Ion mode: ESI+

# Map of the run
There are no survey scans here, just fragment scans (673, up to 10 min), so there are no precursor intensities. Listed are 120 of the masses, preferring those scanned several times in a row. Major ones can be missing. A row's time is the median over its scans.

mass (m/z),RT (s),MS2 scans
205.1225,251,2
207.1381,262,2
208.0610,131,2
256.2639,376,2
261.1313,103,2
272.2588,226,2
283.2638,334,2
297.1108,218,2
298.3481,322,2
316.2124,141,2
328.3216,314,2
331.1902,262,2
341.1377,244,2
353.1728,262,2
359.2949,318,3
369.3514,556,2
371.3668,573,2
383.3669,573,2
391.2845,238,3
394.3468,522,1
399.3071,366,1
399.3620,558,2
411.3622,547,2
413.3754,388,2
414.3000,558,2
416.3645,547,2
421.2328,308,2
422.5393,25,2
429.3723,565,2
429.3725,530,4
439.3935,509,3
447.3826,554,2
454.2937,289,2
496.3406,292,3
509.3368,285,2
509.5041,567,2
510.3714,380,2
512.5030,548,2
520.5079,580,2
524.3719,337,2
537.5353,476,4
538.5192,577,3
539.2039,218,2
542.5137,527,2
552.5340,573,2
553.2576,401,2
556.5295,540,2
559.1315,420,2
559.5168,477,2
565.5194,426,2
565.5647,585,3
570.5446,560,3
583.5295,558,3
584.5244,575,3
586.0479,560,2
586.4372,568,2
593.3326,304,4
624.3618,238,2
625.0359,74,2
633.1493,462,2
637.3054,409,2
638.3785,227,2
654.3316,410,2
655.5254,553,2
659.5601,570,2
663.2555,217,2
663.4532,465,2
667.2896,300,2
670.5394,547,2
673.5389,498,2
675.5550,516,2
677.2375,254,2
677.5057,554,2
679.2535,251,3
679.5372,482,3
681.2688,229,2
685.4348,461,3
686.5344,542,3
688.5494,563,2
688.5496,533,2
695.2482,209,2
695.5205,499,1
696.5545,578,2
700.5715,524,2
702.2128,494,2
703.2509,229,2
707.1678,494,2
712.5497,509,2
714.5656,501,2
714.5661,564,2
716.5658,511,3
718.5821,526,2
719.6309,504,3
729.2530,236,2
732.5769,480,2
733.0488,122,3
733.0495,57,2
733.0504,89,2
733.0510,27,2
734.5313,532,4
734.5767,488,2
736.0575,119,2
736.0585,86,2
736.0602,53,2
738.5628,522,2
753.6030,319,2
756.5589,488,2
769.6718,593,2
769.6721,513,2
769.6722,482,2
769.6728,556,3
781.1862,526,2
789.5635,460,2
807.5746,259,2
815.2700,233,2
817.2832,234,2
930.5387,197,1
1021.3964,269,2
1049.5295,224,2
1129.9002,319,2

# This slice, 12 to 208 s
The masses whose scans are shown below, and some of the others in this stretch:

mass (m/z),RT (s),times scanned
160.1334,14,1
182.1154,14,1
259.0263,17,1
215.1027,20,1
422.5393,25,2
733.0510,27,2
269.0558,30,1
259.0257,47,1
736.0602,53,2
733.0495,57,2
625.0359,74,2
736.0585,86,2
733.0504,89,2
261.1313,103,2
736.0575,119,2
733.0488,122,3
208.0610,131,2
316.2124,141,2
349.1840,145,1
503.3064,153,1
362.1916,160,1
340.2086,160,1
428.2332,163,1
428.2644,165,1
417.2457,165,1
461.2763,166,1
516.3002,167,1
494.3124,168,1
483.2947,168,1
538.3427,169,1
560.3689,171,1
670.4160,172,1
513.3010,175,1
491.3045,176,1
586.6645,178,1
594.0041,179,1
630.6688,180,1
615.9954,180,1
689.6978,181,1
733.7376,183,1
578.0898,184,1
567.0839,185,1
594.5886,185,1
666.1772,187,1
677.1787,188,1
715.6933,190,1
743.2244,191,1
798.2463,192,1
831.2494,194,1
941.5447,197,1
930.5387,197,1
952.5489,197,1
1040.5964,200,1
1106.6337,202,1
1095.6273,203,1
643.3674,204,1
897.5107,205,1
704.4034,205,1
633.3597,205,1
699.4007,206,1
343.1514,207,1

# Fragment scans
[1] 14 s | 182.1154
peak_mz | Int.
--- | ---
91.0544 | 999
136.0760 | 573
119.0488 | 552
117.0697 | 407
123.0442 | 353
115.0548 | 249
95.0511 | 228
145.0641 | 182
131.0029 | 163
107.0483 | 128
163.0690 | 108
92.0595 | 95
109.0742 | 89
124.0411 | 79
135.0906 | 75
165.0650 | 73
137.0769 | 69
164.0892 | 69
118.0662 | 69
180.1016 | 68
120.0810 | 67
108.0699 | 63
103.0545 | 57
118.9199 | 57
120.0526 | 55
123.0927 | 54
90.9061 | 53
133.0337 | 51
Ion formula C8H17NNaO2+; adduct and structure open. This ion alone may not settle the call. Some main peaks are unassigned, so the spectrum may be mixed.

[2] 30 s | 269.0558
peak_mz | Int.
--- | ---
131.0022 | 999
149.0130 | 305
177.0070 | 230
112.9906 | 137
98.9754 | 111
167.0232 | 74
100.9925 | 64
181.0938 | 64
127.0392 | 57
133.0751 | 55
Likely metal adduct ion. (p = 0.70)

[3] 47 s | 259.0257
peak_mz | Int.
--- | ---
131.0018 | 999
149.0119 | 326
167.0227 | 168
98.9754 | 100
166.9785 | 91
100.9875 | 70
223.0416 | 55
Likely metal adduct ion. (p = 0.82)

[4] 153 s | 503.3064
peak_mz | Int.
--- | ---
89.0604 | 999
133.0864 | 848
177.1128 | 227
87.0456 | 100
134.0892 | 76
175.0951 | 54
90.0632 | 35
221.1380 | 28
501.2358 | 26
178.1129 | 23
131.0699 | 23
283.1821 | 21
undecaethylene glycol, C22H46O12, [M+H]+, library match (level 2). SMILES OCCOCCOCCOCCOCCOCCOCCOCCOCCOCCOCCO. Class: Organooxygen compounds.
Peak formulas, by exact mass:
  89.0604 C4H9O2+ from *CCOCCO
  131.0699 C6H11O3+
  133.0864 C6H13O3+ from *CCOCCOCCO
  177.1128 C8H17O4+ from *CCOCCOCCOCCO
  221.1380 C10H21O5+ from *CCOCCOCCOCCOCCO

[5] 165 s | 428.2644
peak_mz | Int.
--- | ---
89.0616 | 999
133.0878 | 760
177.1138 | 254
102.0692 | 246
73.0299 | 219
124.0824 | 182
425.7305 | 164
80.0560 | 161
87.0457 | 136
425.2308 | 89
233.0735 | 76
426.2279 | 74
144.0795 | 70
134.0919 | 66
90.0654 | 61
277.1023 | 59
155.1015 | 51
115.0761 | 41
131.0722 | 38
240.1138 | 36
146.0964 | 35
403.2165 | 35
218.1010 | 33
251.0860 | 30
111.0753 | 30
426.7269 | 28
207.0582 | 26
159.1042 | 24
Ion formula probably C22H38NO7+. The call may need more than this one scan.

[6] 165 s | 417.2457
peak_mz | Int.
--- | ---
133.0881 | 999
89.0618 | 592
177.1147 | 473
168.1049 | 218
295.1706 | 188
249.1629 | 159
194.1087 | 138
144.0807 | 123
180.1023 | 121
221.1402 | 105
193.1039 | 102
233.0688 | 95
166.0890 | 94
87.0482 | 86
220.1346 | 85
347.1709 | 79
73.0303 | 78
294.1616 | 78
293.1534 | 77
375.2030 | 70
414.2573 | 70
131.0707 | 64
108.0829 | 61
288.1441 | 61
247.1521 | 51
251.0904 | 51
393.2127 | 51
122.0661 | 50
Fragments with one fitting formula: 144.0807 C10H10N+, 131.0707 C6H11O3+. No confident formula. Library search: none.

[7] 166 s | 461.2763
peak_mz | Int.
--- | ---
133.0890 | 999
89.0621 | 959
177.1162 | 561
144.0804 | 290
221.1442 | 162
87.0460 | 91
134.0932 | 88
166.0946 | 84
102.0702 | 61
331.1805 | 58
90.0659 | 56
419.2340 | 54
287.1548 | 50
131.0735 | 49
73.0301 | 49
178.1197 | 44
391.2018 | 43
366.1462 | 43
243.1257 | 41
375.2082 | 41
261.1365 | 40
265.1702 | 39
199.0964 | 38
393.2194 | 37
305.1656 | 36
Ion formula probably C24H37N4O5+. This ion alone may not settle the call.

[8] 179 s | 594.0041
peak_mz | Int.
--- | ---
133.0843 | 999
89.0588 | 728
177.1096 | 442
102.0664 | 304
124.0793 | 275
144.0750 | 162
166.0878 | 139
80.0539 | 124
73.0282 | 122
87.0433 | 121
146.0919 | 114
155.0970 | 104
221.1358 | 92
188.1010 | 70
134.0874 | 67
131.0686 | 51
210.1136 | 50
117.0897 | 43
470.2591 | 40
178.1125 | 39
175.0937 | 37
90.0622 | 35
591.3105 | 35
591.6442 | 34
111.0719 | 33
Fragments with one fitting formula: 146.0919 C5H12N3O2+, 87.0433 C4H7O2+, 73.0282 C3H5O2+. No confident formula. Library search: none.

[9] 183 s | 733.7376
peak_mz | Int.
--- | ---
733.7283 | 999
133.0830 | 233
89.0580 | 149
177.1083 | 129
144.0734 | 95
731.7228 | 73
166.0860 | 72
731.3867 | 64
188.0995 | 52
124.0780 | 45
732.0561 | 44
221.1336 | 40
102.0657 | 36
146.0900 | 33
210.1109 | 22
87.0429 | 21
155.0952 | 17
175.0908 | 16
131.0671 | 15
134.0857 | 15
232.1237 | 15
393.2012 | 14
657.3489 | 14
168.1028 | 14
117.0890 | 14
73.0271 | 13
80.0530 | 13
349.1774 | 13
Fragments with one fitting formula: 168.1028 C9H14NO2+, 102.0657 C3H8N3O+. No confident formula. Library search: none.

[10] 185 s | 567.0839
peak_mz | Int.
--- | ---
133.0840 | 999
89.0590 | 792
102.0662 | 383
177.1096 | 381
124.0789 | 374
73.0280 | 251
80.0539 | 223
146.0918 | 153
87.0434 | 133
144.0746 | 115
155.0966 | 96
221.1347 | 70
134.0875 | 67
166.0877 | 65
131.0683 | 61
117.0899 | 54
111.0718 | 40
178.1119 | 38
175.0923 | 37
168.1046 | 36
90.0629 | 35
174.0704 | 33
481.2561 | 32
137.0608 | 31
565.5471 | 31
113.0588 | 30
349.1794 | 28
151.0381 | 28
Fragments with one fitting formula: 146.0918 C5H12N3O2+, 89.0590 C4H9O2+, 87.0434 C4H7O2+, 73.0280 C3H5O2+. No confident formula. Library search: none.

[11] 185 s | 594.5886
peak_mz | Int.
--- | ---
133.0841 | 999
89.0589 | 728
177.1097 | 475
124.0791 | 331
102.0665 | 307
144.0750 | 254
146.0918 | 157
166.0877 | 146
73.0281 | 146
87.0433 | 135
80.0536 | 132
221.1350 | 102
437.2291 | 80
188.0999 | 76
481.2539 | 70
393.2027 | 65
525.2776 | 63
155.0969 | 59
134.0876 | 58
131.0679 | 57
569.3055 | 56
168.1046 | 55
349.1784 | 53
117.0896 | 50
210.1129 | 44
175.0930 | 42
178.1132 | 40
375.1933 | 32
Fragments with one fitting formula: 146.0918 C5H12N3O2+, 89.0589 C4H9O2+, 87.0433 C4H7O2+, 73.0281 C3H5O2+. No confident formula. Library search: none.

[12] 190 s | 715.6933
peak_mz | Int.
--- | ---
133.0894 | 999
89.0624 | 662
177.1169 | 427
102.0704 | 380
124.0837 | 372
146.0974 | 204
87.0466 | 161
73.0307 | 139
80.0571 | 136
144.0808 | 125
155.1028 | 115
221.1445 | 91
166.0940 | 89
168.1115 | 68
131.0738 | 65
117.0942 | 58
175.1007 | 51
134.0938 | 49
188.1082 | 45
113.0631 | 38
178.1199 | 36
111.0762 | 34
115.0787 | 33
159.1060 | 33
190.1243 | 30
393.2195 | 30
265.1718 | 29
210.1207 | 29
Fragments with one fitting formula: 146.0974 C10H12N+, 144.0808 C10H10N+. No confident formula. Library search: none.

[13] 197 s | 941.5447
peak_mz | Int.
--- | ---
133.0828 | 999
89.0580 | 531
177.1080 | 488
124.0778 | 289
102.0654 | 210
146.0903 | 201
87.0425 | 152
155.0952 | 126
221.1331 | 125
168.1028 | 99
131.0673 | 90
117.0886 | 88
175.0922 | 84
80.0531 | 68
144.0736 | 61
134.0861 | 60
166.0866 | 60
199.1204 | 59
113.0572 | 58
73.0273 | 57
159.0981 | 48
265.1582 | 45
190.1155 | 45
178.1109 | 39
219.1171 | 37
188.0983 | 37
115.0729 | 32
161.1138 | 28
Fragments with one fitting formula: 168.1028 C9H14NO2+, 102.0654 C3H8N3O+. No confident formula. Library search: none.

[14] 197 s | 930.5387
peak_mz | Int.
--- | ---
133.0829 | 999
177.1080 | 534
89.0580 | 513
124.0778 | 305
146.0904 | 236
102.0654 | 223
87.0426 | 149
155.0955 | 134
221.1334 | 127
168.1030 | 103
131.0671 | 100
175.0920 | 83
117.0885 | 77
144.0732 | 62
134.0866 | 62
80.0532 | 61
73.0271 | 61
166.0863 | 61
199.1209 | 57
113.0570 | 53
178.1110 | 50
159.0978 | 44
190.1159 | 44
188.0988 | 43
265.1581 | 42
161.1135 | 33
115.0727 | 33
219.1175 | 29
Fragments with one fitting formula: 168.1030 C9H14NO2+, 102.0654 C3H8N3O+. No confident formula. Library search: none.

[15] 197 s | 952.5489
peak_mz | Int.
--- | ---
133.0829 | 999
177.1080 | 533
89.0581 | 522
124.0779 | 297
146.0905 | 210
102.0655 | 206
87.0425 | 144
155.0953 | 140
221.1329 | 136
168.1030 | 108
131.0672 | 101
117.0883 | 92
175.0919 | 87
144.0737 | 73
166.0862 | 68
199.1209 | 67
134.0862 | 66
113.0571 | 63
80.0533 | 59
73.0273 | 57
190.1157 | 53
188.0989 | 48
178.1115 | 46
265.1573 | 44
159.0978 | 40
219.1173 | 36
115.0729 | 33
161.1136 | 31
Ion formula probably C52H83KNO12+. This ion alone may not settle the call. Some main peaks are unassigned, so the spectrum may be mixed.

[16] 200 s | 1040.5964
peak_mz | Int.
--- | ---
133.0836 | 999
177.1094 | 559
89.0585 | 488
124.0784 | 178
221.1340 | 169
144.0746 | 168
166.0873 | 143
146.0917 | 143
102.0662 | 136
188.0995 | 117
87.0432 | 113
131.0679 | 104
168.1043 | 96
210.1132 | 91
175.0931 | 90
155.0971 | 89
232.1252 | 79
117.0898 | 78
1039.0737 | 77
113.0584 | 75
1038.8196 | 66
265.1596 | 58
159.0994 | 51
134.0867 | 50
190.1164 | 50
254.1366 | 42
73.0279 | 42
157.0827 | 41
Fragments with one fitting formula: 166.0873 C9H12NO2+, 146.0917 C5H12N3O2+, 102.0662 C3H8N3O+, 87.0432 C4H7O2+. No confident formula. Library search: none.

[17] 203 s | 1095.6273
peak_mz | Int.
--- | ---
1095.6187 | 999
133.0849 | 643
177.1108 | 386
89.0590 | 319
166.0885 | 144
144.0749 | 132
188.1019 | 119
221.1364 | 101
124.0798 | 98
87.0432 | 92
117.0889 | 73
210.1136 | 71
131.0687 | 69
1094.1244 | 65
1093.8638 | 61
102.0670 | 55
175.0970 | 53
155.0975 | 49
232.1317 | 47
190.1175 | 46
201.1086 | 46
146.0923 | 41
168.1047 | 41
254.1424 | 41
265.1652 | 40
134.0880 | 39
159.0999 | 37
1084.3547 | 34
Fragments with one fitting formula: 146.0923 C5H12N3O2+, 89.0590 C4H9O2+, 87.0432 C4H7O2+. No confident formula. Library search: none.

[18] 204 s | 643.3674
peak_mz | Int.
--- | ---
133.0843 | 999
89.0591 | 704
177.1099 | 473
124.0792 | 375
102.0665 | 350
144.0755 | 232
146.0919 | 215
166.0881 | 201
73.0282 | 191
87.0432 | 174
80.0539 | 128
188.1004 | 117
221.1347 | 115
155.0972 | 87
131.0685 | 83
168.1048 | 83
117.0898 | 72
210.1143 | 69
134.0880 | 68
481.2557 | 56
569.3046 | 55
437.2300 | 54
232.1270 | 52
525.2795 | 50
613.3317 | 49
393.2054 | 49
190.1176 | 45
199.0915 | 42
Fragments with one fitting formula: 146.0919 C5H12N3O2+, 89.0591 C4H9O2+, 87.0432 C4H7O2+, 73.0282 C3H5O2+. No confident formula. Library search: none.

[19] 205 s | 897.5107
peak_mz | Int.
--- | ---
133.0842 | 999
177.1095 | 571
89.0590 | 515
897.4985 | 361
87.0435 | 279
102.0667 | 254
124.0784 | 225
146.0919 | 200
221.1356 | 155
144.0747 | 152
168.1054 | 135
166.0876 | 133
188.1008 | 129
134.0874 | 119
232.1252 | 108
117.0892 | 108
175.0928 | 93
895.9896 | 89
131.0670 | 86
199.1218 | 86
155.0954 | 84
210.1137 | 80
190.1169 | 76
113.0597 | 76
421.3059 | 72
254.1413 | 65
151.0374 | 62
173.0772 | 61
Fragments with one fitting formula: 146.0919 C5H12N3O2+, 89.0590 C4H9O2+, 87.0435 C4H7O2+. No confident formula. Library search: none.

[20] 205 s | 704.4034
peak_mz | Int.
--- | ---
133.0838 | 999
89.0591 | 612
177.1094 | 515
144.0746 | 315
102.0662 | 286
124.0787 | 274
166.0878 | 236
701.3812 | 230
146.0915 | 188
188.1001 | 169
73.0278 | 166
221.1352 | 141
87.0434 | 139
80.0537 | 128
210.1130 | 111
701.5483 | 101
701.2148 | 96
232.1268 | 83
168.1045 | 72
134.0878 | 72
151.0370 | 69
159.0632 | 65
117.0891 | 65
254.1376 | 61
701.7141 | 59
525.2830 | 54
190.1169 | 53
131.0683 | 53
Fragments with one fitting formula: 102.0662 C3H8N3O+, 89.0591 C4H9O2+, 87.0434 C4H7O2+, 73.0278 C3H5O2+. No confident formula. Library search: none.

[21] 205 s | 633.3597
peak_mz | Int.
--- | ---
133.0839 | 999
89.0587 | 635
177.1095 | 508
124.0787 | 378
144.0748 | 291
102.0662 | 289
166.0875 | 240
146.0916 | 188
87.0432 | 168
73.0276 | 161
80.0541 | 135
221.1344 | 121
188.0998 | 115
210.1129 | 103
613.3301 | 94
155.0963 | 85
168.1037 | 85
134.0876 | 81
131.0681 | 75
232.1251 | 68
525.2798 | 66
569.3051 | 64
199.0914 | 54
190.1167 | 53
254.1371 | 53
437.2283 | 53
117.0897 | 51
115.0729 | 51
Fragments with one fitting formula: 102.0662 C3H8N3O+, 87.0432 C4H7O2+, 73.0276 C3H5O2+. No confident formula. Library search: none.

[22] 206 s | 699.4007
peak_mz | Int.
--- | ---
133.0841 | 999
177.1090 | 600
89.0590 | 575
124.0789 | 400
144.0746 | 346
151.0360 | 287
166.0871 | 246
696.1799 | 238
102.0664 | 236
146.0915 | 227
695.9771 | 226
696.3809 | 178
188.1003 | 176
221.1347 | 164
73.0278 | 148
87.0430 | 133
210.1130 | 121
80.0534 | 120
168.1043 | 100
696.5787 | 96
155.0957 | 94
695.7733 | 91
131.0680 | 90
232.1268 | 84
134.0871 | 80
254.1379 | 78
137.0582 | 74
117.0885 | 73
Fragments with one fitting formula: 166.0871 C9H12NO2+, 89.0590 C4H9O2+, 73.0278 C3H5O2+. No confident formula. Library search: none.

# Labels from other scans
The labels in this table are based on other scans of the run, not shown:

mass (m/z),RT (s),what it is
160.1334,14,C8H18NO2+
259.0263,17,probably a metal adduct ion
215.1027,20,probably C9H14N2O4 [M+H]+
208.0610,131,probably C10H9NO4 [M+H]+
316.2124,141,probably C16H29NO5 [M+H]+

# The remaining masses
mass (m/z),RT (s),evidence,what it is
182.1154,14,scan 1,probably C8H17NNaO2+ (the spectrum may be mixed)
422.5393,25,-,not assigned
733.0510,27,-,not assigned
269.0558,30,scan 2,probably a metal adduct ion
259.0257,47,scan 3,probably a metal adduct ion
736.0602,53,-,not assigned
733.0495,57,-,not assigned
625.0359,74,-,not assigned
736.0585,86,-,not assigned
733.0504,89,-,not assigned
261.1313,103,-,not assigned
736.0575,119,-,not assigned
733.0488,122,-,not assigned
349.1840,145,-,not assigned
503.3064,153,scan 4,"putatively undecaethylene glycol, C22H46O12 [M+H]+, usually a lab contaminant"
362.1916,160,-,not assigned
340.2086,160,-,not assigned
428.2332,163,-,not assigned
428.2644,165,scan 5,tentatively C22H38NO7+
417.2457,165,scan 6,not assigned
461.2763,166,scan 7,tentatively C24H37N4O5+
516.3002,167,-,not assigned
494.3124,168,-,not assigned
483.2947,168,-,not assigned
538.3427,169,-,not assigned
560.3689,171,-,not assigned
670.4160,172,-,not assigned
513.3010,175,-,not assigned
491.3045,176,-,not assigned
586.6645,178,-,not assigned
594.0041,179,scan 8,not assigned
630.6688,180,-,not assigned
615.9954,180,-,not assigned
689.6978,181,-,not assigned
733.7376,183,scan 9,not assigned
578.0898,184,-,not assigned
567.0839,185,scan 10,not assigned
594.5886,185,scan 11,not assigned
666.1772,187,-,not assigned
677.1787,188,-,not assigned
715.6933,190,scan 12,not assigned
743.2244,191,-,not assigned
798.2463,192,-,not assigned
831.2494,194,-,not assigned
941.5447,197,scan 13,not assigned
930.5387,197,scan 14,not assigned
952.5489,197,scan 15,tentatively C52H83KNO12+ (the spectrum may be mixed)
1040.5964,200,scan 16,not assigned
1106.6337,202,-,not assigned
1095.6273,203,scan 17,not assigned
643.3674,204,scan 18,not assigned
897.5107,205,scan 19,not assigned
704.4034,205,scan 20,not assigned
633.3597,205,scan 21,not assigned
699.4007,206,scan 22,not assigned
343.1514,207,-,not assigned